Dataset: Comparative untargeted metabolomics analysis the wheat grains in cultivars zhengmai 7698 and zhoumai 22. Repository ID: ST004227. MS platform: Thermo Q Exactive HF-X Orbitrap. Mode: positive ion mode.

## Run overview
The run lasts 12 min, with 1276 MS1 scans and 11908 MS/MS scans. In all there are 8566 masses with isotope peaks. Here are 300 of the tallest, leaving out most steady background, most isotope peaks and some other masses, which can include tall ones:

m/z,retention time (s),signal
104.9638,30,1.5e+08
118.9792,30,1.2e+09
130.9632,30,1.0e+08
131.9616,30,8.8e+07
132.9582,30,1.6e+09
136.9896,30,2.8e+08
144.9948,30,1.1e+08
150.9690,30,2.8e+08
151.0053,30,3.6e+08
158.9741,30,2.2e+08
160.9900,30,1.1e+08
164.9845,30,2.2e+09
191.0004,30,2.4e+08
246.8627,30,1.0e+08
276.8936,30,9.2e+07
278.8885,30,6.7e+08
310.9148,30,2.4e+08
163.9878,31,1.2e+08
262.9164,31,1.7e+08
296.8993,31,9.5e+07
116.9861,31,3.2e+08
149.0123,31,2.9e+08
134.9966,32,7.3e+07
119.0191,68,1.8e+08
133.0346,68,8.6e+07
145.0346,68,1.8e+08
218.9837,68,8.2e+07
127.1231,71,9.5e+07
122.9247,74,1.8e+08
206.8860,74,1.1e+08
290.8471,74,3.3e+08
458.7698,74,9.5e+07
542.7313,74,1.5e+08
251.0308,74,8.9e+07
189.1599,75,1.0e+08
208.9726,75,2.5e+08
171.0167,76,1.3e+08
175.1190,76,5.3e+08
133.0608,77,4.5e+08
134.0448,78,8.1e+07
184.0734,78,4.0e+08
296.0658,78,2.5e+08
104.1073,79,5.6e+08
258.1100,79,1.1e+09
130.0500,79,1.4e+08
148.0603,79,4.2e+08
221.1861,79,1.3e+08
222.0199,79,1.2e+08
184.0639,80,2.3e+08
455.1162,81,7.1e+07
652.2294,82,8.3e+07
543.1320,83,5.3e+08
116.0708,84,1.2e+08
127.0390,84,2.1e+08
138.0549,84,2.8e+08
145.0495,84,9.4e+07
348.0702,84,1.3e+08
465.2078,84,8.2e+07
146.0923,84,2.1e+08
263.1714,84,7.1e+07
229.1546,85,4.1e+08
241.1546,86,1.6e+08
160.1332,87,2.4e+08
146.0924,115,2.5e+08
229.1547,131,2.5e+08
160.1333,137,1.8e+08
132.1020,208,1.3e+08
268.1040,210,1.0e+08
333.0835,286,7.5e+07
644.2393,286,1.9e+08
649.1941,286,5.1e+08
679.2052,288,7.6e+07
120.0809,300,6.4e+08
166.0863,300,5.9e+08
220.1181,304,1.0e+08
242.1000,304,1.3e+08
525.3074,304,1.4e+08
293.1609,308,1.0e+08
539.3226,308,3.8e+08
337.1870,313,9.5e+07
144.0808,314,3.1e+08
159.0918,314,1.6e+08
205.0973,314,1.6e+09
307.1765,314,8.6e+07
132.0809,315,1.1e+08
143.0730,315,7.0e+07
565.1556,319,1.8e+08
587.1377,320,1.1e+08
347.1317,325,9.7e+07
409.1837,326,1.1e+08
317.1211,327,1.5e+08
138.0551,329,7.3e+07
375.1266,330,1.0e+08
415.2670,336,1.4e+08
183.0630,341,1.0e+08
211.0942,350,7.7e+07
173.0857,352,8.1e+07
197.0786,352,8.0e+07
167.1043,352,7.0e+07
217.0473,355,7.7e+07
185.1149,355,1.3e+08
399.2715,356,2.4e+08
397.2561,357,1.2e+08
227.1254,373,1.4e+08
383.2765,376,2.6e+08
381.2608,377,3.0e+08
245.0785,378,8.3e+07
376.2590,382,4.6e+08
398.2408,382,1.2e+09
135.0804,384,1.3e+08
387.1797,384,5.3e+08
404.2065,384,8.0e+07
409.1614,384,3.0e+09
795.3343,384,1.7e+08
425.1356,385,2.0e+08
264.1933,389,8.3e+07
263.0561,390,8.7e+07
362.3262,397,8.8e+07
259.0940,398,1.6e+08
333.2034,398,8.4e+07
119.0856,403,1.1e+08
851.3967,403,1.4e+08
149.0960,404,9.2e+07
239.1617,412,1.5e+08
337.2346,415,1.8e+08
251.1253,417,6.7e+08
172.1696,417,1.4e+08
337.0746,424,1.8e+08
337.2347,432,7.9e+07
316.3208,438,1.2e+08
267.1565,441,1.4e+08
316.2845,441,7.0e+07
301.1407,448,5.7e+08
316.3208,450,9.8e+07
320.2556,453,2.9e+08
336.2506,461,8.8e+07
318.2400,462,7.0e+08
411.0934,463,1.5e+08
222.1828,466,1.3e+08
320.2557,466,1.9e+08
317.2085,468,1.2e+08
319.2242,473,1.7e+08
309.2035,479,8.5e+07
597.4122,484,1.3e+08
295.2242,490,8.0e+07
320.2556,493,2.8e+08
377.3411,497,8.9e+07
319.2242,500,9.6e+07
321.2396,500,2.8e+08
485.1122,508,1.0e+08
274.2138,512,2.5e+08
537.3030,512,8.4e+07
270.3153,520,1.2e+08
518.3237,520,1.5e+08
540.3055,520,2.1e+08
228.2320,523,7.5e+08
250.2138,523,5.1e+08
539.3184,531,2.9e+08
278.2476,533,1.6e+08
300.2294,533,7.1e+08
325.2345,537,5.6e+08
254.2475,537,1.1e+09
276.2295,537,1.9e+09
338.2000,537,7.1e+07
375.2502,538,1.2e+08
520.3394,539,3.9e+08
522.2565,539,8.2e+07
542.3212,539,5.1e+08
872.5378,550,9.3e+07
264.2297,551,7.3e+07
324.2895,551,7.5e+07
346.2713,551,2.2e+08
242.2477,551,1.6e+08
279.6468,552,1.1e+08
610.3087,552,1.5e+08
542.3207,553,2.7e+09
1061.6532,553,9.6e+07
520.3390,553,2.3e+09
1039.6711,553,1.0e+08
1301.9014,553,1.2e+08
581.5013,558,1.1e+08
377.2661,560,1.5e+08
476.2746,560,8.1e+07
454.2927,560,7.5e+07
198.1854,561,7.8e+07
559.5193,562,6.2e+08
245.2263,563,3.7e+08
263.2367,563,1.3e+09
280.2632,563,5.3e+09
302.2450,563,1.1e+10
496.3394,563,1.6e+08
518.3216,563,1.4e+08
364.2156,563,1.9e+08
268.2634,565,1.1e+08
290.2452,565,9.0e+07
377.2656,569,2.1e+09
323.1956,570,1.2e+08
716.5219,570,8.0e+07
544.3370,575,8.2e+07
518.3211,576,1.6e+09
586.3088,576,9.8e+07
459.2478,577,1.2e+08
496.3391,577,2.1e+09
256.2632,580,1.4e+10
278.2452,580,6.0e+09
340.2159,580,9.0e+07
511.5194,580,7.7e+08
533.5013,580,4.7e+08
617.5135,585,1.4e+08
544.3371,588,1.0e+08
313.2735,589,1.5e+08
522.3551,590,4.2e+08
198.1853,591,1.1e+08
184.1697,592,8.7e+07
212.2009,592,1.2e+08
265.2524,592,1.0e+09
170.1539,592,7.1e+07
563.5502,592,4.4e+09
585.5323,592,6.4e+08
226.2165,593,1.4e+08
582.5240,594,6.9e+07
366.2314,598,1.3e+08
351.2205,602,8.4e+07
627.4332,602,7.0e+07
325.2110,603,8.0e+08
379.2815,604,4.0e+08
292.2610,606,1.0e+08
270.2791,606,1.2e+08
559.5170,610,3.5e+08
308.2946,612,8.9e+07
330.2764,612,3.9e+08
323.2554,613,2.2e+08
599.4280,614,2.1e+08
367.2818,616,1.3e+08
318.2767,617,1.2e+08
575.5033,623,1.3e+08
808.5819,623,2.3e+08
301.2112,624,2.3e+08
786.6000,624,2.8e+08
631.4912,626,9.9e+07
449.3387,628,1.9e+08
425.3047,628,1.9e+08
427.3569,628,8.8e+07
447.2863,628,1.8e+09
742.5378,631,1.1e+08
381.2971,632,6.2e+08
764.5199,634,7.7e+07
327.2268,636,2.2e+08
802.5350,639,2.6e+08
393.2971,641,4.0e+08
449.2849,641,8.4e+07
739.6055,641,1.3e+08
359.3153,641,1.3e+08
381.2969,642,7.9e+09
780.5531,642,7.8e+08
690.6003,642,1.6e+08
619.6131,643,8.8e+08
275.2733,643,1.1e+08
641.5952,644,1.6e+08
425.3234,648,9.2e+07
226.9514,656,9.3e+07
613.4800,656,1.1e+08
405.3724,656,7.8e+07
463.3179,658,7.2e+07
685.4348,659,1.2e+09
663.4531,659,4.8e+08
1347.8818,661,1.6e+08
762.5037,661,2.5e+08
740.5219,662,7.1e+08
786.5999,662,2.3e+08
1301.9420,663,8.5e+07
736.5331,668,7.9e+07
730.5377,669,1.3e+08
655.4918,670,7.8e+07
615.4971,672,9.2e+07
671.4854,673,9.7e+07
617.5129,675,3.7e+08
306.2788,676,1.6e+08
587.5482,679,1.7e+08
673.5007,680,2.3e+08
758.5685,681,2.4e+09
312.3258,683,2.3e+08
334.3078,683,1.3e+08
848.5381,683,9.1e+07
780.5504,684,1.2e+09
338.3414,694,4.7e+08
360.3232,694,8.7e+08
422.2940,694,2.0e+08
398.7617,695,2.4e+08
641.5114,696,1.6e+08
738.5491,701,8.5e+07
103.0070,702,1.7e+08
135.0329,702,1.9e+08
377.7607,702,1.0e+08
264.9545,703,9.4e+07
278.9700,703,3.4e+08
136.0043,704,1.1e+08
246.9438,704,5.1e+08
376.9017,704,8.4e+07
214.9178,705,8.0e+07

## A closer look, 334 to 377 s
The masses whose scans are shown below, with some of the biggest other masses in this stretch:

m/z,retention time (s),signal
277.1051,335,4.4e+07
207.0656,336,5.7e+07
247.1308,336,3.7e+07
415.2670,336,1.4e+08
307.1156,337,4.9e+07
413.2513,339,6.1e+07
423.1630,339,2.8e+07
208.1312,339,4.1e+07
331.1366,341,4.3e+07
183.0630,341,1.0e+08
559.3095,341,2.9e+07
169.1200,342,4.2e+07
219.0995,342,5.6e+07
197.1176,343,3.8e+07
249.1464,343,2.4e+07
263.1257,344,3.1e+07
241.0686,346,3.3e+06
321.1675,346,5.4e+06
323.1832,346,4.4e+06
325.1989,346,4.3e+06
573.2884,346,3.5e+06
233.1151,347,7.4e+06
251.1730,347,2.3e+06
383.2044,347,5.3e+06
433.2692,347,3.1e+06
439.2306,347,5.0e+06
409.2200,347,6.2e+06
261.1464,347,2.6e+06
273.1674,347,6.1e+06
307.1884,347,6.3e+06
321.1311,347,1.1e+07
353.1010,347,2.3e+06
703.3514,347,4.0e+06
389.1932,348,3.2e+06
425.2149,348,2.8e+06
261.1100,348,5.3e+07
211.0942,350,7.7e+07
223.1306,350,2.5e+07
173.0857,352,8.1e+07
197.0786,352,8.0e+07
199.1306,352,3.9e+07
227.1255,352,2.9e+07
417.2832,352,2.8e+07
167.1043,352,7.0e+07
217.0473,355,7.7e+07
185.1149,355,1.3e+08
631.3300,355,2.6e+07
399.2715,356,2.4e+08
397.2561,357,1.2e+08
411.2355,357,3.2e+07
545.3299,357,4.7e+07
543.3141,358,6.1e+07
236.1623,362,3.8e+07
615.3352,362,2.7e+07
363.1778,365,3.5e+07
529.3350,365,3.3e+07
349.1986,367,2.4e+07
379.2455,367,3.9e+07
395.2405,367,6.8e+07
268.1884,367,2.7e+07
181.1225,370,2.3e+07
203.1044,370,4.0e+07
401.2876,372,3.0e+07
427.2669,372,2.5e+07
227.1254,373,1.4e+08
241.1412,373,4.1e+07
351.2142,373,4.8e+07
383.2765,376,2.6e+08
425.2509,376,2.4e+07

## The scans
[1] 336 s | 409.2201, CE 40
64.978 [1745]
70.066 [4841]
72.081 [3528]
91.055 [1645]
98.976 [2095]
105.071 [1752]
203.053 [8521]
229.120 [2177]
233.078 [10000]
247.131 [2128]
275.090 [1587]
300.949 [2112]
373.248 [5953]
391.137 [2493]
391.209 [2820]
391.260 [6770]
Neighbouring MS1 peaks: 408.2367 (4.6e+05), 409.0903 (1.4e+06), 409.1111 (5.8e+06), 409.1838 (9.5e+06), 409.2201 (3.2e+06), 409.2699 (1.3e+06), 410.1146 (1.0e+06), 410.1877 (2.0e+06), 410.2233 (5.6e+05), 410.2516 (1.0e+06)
Fragments with one fitting formula: 105.071 C8H9+, 91.055 C7H7+, 72.081 C4H10N+, 70.066 C4H8N+. Often a marker: 91.055 (benzyl or tropylium), 70.066 (proline immonium); isomers are possible. No formula scored well. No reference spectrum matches. The spectrum may be mixed.

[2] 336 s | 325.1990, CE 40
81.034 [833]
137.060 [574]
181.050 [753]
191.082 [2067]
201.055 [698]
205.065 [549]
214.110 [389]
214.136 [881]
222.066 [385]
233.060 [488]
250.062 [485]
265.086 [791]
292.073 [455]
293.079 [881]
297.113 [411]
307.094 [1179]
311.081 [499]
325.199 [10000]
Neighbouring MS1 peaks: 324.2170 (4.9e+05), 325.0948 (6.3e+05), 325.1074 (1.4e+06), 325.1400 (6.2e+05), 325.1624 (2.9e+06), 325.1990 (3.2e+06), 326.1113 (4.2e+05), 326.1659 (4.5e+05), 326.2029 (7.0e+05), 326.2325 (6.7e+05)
Fragments with one fitting formula: 81.034 C5H5O+. No formula scored well. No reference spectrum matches. The spectrum may be mixed.

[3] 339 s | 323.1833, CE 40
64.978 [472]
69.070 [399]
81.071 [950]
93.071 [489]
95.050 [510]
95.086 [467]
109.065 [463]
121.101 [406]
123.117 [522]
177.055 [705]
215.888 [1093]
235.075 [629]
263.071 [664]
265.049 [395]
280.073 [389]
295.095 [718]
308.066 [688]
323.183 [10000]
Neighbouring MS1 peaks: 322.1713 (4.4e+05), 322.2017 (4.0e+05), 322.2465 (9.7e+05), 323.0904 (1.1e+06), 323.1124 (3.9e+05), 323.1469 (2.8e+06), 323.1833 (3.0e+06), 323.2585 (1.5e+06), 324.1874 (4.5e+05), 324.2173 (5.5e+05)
Best ion formula, uncertain: C16H28NaO5+. This ion alone may not settle the call. The spectrum may be mixed.

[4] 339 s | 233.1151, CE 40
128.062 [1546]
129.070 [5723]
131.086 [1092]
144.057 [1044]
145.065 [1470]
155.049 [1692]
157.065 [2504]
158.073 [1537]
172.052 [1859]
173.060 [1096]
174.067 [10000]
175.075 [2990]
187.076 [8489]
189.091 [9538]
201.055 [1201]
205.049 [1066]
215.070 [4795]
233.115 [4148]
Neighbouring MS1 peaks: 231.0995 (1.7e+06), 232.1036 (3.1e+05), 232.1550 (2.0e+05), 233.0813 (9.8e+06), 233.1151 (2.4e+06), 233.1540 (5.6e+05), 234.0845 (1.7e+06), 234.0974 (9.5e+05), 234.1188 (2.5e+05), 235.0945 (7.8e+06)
Likely formula C12H18O3 ([M+Na]+, ion C12H18NaO3+). The spectrum may be mixed.

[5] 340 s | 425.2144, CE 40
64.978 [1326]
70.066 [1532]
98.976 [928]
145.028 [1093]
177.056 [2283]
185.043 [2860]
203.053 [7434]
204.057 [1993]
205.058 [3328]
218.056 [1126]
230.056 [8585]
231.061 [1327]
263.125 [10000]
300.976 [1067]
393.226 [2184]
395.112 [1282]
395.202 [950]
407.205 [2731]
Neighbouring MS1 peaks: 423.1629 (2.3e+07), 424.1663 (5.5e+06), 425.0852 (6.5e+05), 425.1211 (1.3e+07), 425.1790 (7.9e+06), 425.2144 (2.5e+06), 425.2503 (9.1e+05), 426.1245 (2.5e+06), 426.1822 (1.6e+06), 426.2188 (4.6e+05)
Fragments with one fitting formula: 70.066 C4H8N+. Often a marker: 70.066 (proline immonium); isomers are possible. No formula scored well. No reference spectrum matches. The spectrum may be mixed.

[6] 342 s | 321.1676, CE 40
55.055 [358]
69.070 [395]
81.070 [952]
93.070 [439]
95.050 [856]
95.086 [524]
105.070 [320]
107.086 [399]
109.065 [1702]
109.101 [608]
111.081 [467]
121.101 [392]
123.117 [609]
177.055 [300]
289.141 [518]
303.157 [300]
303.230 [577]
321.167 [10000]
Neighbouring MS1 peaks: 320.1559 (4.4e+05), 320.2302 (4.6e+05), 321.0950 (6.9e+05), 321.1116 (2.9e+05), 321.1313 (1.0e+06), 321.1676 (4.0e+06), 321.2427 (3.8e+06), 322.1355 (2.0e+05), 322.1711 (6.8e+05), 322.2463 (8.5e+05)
Likely formula C16H26O5 ([M+Na]+, ion C16H26NaO5+).
Assigned peaks: m/z 321.167 precursor | m/z 303.157 C16H24NaO4+ | m/z 289.141 C15H22NaO4+ | m/z 123.117 C9H15+ | m/z 121.101 C9H13+ | m/z 111.081 C7H11O+ | m/z 109.101 C8H13+ | m/z 109.065 C7H9O+ | m/z 107.086 C8H11+ | m/z 105.070 C8H9+ | m/z 95.086 C7H11+ | m/z 95.050 C6H7O+ | m/z 93.070 C7H9+ | m/z 81.070 C6H9+ | m/z 69.070 C5H9+ | m/z 55.055 C4H7+

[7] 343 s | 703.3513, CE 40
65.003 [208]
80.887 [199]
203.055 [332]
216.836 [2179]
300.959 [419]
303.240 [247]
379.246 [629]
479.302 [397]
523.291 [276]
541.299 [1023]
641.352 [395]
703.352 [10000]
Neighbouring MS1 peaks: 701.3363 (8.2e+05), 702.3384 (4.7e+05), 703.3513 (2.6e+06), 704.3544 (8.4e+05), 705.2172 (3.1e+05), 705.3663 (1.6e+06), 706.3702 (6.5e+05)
Best ion formula, uncertain: C32H56NaO15+.
Assigned peaks: m/z 703.352 precursor | m/z 641.352 C31H54NaO12+ | m/z 541.299 C26H46NaO10+ | m/z 523.291 C26H44NaO9+ | m/z 479.302 C27H43O7+ | m/z 379.246 C20H36NaO5+ | m/z 203.055 C8H11O6+ | m/z 65.003 C4HO+

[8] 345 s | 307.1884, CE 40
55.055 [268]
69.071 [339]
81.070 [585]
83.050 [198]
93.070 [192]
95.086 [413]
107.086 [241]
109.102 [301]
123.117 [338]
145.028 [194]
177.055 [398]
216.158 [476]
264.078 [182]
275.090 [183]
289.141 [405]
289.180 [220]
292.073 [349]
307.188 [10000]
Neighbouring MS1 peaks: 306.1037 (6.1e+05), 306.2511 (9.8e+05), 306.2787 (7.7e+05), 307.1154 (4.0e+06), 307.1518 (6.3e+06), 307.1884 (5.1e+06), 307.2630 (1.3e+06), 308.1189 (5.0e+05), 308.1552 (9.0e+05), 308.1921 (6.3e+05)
Fragments with one fitting formula: 123.117 C9H15+, 109.102 C8H13+, 107.086 C8H11+, 95.086 C7H11+, 93.070 C7H9+, 83.050 C5H7O+, 81.070 C6H9+, 69.071 C5H9+, 55.055 C4H7+. No formula scored well. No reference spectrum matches. The spectrum may be mixed.

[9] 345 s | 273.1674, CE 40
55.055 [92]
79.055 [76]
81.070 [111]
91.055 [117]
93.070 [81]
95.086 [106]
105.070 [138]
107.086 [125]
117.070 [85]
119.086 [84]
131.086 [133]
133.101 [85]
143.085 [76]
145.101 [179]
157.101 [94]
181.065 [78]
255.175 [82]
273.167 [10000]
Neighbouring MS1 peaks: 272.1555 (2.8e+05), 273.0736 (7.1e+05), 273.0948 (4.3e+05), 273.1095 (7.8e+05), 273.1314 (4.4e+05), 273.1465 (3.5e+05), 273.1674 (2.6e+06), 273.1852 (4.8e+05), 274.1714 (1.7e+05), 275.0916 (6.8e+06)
Best ion formula, uncertain: C18H23O2+. What was isolated is the M+2 isotope of that ion. The spectrum may be mixed.

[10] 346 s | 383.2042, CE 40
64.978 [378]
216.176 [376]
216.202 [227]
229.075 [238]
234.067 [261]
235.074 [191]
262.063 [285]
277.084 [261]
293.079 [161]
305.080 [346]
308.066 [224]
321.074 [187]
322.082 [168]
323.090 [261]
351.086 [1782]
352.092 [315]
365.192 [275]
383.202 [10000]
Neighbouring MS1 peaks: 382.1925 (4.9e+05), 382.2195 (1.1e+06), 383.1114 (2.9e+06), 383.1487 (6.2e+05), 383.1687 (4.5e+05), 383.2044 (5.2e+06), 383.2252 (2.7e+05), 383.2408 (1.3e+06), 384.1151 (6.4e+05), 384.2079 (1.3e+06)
No formula scored well. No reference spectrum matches. The spectrum may be mixed.

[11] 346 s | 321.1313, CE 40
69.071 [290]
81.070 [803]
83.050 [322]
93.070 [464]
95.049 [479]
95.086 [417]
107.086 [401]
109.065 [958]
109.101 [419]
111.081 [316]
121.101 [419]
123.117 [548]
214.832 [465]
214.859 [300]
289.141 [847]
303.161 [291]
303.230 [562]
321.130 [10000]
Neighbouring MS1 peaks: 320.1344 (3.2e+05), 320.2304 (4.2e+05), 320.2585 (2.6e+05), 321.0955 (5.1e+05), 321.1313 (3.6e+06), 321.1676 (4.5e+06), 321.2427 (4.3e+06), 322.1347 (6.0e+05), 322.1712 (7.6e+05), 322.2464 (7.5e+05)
Likely formula C15H22O6 ([M+Na]+, ion C15H22NaO6+). The spectrum may be mixed.
Assigned peaks: m/z 321.130 precursor | m/z 123.117 C9H15+ | m/z 121.101 C9H13+ | m/z 111.081 C7H11O+ | m/z 109.101 C8H13+ | m/z 109.065 C7H9O+ | m/z 107.086 C8H11+ | m/z 95.086 C7H11+ | m/z 95.049 C6H7O+ | m/z 93.070 C7H9+ | m/z 83.050 C5H7O+ | m/z 81.070 C6H9+ | m/z 69.071 C5H9+

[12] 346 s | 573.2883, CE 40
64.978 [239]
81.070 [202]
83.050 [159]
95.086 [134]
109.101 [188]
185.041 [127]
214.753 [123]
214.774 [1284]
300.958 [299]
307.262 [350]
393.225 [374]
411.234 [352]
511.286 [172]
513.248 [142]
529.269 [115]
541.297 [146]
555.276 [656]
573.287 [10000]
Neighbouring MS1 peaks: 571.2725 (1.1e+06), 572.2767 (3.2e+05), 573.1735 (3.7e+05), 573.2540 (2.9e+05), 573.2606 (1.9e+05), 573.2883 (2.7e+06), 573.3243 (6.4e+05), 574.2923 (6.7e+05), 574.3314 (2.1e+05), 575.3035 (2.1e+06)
Best ion formula, uncertain: C26H46NaO12+.

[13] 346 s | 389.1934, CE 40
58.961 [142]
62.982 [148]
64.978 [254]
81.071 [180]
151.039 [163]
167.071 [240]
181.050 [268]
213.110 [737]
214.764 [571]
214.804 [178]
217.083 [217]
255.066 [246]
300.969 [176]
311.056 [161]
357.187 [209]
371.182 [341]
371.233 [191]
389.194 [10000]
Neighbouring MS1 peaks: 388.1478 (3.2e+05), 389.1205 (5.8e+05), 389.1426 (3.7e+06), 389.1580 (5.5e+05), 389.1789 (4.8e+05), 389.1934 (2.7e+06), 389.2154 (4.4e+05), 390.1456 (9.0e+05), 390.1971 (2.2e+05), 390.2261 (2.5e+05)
Fragments with one fitting formula: 167.071 C9H11O3+, 81.071 C6H9+. No formula scored well. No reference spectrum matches. The spectrum may be mixed.

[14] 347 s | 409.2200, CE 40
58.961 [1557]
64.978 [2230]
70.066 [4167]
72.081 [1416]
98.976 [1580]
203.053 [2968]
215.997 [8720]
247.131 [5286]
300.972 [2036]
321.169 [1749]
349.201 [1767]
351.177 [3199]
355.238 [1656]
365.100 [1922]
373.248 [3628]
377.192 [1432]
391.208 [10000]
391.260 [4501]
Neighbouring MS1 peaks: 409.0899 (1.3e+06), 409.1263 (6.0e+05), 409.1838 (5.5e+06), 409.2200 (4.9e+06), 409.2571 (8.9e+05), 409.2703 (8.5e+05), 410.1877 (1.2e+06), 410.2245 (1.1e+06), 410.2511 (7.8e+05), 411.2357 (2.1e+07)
Fragments with one fitting formula: 72.081 C4H10N+, 70.066 C4H8N+. Often a marker: 70.066 (proline immonium); isomers are possible. No formula scored well. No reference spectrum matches. The spectrum may be mixed.

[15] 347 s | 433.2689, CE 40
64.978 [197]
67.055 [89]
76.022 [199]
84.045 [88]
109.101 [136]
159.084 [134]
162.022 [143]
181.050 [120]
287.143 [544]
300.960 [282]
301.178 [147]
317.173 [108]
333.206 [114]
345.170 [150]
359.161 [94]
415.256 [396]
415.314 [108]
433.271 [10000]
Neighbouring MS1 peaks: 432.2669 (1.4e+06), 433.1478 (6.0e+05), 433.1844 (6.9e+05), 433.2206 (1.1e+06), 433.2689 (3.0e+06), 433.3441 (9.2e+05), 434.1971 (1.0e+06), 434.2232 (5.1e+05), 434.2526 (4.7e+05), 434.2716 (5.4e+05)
Best ion formula, uncertain: C22H38N2NaO5+. This ion alone may not settle the call. The spectrum may be mixed.

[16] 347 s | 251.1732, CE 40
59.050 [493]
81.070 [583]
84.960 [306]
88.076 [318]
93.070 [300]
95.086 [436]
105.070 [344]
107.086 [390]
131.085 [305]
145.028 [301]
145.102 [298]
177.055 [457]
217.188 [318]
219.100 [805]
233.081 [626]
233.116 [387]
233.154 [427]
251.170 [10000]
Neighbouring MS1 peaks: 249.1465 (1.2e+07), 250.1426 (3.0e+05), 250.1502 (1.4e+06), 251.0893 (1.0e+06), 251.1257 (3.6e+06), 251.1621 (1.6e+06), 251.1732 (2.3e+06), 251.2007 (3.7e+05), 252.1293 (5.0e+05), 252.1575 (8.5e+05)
Fragments with one fitting formula: 95.086 C7H11+, 88.076 C4H10NO+, 81.070 C6H9+, 59.050 C3H7O+. No formula scored well. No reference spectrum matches. The spectrum may be mixed.

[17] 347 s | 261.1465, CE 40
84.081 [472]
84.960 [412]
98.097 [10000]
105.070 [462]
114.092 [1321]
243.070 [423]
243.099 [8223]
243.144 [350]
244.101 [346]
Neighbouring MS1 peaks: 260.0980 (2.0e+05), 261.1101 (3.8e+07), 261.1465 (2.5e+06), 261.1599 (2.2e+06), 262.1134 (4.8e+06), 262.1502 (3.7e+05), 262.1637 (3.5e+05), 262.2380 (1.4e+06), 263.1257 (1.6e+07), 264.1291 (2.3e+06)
Best ion formula, uncertain: C14H22NaO3+. This ion alone may not settle the call. The spectrum may be mixed.

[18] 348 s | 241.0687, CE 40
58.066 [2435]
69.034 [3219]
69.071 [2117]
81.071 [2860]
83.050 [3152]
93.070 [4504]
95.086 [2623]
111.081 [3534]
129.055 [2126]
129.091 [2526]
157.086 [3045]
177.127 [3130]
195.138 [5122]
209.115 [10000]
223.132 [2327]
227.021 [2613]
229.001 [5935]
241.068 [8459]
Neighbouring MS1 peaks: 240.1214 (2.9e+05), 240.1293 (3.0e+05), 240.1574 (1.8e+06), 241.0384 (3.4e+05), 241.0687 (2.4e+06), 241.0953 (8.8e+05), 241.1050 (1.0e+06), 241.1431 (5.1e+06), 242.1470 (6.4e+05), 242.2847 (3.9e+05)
Likely formula C9H14O6 ([M+Na]+, ion C9H14NaO6+). This scan alone may not settle the call. The spectrum may be mixed.
Assigned peaks: m/z 241.068 precursor | m/z 157.086 C8H13O3+ | m/z 129.091 C7H13O2+ | m/z 129.055 C6H9O3+ | m/z 111.081 C7H11O+ | m/z 95.086 C7H11+ | m/z 93.070 C7H9+ | m/z 83.050 C5H7O+ | m/z 81.071 C6H9+ | m/z 69.071 C5H9+ | m/z 69.034 C4H5O+

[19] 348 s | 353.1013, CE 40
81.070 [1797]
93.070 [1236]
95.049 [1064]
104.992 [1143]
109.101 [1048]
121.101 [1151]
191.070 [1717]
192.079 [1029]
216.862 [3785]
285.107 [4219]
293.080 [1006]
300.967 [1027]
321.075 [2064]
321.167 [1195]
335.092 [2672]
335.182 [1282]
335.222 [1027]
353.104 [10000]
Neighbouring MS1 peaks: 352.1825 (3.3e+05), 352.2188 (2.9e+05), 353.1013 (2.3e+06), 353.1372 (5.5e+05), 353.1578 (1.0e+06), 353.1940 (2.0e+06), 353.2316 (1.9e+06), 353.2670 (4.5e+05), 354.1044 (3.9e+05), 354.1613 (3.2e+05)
Precursor loses H2O to 335.092. Fragments with one fitting formula: 121.101 C9H13+, 109.101 C8H13+, 95.049 C6H7O+, 93.070 C7H9+, 81.070 C6H9+. No formula scored well. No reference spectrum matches. The spectrum may be mixed.

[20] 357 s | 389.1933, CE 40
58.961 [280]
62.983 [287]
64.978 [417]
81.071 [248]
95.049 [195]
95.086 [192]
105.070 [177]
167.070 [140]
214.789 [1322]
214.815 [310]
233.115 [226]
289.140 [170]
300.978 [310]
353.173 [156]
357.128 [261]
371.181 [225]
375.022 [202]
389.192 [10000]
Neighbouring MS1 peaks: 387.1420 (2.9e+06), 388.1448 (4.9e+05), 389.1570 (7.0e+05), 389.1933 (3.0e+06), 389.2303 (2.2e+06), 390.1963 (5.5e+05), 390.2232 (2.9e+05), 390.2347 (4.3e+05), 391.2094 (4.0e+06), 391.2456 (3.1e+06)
Precursor loses 2 H2O to 353.173. Fragments with one fitting formula: 105.070 C8H9+, 95.086 C7H11+, 95.049 C6H7O+, 81.071 C6H9+. No formula scored well. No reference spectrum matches.

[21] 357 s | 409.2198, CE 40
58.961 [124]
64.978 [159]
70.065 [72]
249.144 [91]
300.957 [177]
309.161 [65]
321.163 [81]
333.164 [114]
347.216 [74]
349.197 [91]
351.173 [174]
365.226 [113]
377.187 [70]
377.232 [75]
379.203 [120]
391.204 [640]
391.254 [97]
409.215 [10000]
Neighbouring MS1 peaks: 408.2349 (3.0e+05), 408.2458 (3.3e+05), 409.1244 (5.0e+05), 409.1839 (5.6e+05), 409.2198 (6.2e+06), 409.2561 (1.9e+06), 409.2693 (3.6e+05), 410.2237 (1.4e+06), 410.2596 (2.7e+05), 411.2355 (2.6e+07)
Fragments with one fitting formula: 70.065 C4H8N+. No formula scored well. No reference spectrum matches.

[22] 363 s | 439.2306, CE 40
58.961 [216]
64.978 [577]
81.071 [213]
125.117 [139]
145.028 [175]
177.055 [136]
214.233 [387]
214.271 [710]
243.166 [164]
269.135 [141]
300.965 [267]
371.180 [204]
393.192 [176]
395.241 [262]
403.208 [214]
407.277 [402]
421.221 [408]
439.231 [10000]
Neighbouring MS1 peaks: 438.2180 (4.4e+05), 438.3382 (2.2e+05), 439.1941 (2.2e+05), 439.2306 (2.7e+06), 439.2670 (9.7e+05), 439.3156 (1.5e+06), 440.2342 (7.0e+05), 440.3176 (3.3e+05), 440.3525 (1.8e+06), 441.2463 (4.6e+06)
Best ion formula, uncertain: C21H36NaO8+. This scan alone may not settle the call.

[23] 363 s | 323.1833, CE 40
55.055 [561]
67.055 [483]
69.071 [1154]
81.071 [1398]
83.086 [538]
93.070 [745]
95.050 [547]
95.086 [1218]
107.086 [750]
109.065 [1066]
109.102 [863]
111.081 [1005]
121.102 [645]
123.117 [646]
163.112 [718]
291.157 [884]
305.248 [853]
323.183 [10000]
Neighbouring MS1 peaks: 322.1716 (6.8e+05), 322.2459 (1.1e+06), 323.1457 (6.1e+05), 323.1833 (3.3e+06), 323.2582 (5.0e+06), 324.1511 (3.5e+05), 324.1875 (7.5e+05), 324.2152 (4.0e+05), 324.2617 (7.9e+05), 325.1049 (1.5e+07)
Best ion formula, uncertain: C16H28NaO5+. This ion alone may not settle the call. The spectrum may be mixed.
Assigned peaks: m/z 323.183 precursor | m/z 291.157 C15H24NaO4+ | m/z 163.112 C11H15O+ | m/z 123.117 C9H15+ | m/z 121.102 C9H13+ | m/z 111.081 C7H11O+ | m/z 109.102 C8H13+ | m/z 109.065 C7H9O+ | m/z 107.086 C8H11+ | m/z 95.086 C7H11+ | m/z 95.050 C6H7O+ | m/z 93.070 C7H9+ | m/z 83.086 C6H11+ | m/z 81.071 C6H9+ | m/z 69.071 C5H9+ | m/z 67.055 C5H7+ | m/z 55.055 C4H7+

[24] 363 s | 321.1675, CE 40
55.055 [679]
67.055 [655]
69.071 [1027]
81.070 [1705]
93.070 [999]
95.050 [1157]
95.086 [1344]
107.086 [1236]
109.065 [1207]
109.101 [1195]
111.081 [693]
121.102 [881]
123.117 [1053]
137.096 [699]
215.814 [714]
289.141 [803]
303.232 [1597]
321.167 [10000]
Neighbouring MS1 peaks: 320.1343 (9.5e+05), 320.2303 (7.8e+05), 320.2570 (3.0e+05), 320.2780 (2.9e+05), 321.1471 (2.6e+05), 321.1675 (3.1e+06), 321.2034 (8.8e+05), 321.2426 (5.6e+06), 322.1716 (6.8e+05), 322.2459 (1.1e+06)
Likely formula C16H26O5 ([M+Na]+, ion C16H26NaO5+). This scan alone may not settle the call. The spectrum may be mixed.
Assigned peaks: m/z 321.167 precursor | m/z 289.141 C15H22NaO4+ | m/z 137.096 C9H13O+ | m/z 123.117 C9H15+ | m/z 121.102 C9H13+ | m/z 111.081 C7H11O+ | m/z 109.101 C8H13+ | m/z 109.065 C7H9O+ | m/z 107.086 C8H11+ | m/z 95.086 C7H11+ | m/z 95.050 C6H7O+ | m/z 93.070 C7H9+ | m/z 81.070 C6H9+ | m/z 69.071 C5H9+ | m/z 67.055 C5H7+ | m/z 55.055 C4H7+

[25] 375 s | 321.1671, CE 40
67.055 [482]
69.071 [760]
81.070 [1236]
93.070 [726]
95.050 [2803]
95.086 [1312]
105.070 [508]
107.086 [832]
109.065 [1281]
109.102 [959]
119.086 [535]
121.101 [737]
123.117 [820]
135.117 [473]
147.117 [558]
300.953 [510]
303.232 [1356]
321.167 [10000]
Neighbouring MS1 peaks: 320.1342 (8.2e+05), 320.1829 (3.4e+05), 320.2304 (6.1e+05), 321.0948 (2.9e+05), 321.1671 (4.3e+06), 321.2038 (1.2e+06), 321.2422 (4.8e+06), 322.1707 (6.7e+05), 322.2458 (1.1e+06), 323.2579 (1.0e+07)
Likely formula C16H26O5 ([M+Na]+, ion C16H26NaO5+).
Assigned peaks: m/z 321.167 precursor | m/z 147.117 C11H15+ | m/z 135.117 C10H15+ | m/z 123.117 C9H15+ | m/z 121.101 C9H13+ | m/z 119.086 C9H11+ | m/z 109.102 C8H13+ | m/z 109.065 C7H9O+ | m/z 107.086 C8H11+ | m/z 105.070 C8H9+ | m/z 95.086 C7H11+ | m/z 95.050 C6H7O+ | m/z 93.070 C7H9+ | m/z 81.070 C6H9+ | m/z 69.071 C5H9+ | m/z 67.055 C5H7+

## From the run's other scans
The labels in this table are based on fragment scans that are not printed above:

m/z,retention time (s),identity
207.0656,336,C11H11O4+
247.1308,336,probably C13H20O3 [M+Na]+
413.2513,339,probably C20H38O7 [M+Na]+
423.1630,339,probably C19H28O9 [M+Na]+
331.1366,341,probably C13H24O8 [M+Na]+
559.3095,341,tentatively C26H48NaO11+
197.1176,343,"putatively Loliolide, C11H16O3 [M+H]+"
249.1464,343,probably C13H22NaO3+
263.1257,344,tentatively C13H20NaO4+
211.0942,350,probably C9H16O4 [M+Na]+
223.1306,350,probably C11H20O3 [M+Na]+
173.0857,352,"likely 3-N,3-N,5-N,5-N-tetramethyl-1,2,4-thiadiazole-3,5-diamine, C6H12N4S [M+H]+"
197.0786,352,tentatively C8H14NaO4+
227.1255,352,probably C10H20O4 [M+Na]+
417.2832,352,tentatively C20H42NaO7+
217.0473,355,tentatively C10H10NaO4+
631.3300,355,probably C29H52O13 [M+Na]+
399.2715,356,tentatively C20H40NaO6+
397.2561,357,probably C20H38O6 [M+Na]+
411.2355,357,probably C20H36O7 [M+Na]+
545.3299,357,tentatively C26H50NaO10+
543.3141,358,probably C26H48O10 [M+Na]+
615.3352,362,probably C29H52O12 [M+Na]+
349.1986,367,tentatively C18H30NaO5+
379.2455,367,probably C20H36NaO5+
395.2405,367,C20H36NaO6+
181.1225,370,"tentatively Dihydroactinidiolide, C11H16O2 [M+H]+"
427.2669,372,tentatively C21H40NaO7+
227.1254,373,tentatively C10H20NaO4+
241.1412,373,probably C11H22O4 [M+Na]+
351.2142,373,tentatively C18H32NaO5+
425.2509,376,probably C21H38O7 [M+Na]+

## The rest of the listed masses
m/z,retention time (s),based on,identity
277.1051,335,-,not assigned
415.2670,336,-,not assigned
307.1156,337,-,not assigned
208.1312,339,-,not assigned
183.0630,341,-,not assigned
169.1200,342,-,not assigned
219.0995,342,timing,probably [M+Na]+ of the molecule that gives 197.1176 (putatively Loliolide)
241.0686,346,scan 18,probably C9H14O6 [M+Na]+ (the spectrum may be mixed)
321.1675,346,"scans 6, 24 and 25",probably C16H26O5 [M+Na]+
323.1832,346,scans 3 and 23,tentatively C16H28NaO5+ (the spectrum may be mixed)
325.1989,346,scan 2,not assigned
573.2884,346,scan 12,tentatively C26H46NaO12+
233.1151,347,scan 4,probably C12H18O3 [M+Na]+ (the spectrum may be mixed)
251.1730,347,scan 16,not assigned
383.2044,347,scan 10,not assigned
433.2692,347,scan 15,tentatively C22H38N2NaO5+ (the spectrum may be mixed)
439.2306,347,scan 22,tentatively C21H36NaO8+
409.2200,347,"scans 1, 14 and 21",not assigned
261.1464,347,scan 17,tentatively C14H22NaO3+ (the spectrum may be mixed)
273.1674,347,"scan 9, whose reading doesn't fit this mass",not assigned
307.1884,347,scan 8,not assigned
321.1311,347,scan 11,probably C15H22O6 [M+Na]+ (the spectrum may be mixed)
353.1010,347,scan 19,not assigned
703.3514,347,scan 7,tentatively C32H56NaO15+
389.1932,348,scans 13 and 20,not assigned
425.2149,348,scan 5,not assigned
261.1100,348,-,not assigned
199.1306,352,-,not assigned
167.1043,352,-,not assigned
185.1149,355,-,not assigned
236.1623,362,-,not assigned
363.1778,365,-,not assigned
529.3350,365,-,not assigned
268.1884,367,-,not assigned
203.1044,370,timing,probably [M+Na]+ of the molecule that gives 181.1225 (tentatively Dihydroactinidiolide)
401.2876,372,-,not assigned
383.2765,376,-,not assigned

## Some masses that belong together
- At 343 s, 2 masses probably come from one molecule, putatively Loliolide (C11H16O3): 197.1176 [M+H]+ and 219.0995 [M+Na]+.
- At 370 s, 2 masses probably come from one molecule, tentatively Dihydroactinidiolide (C11H16O2): 181.1225 [M+H]+ and 203.1044 [M+Na]+.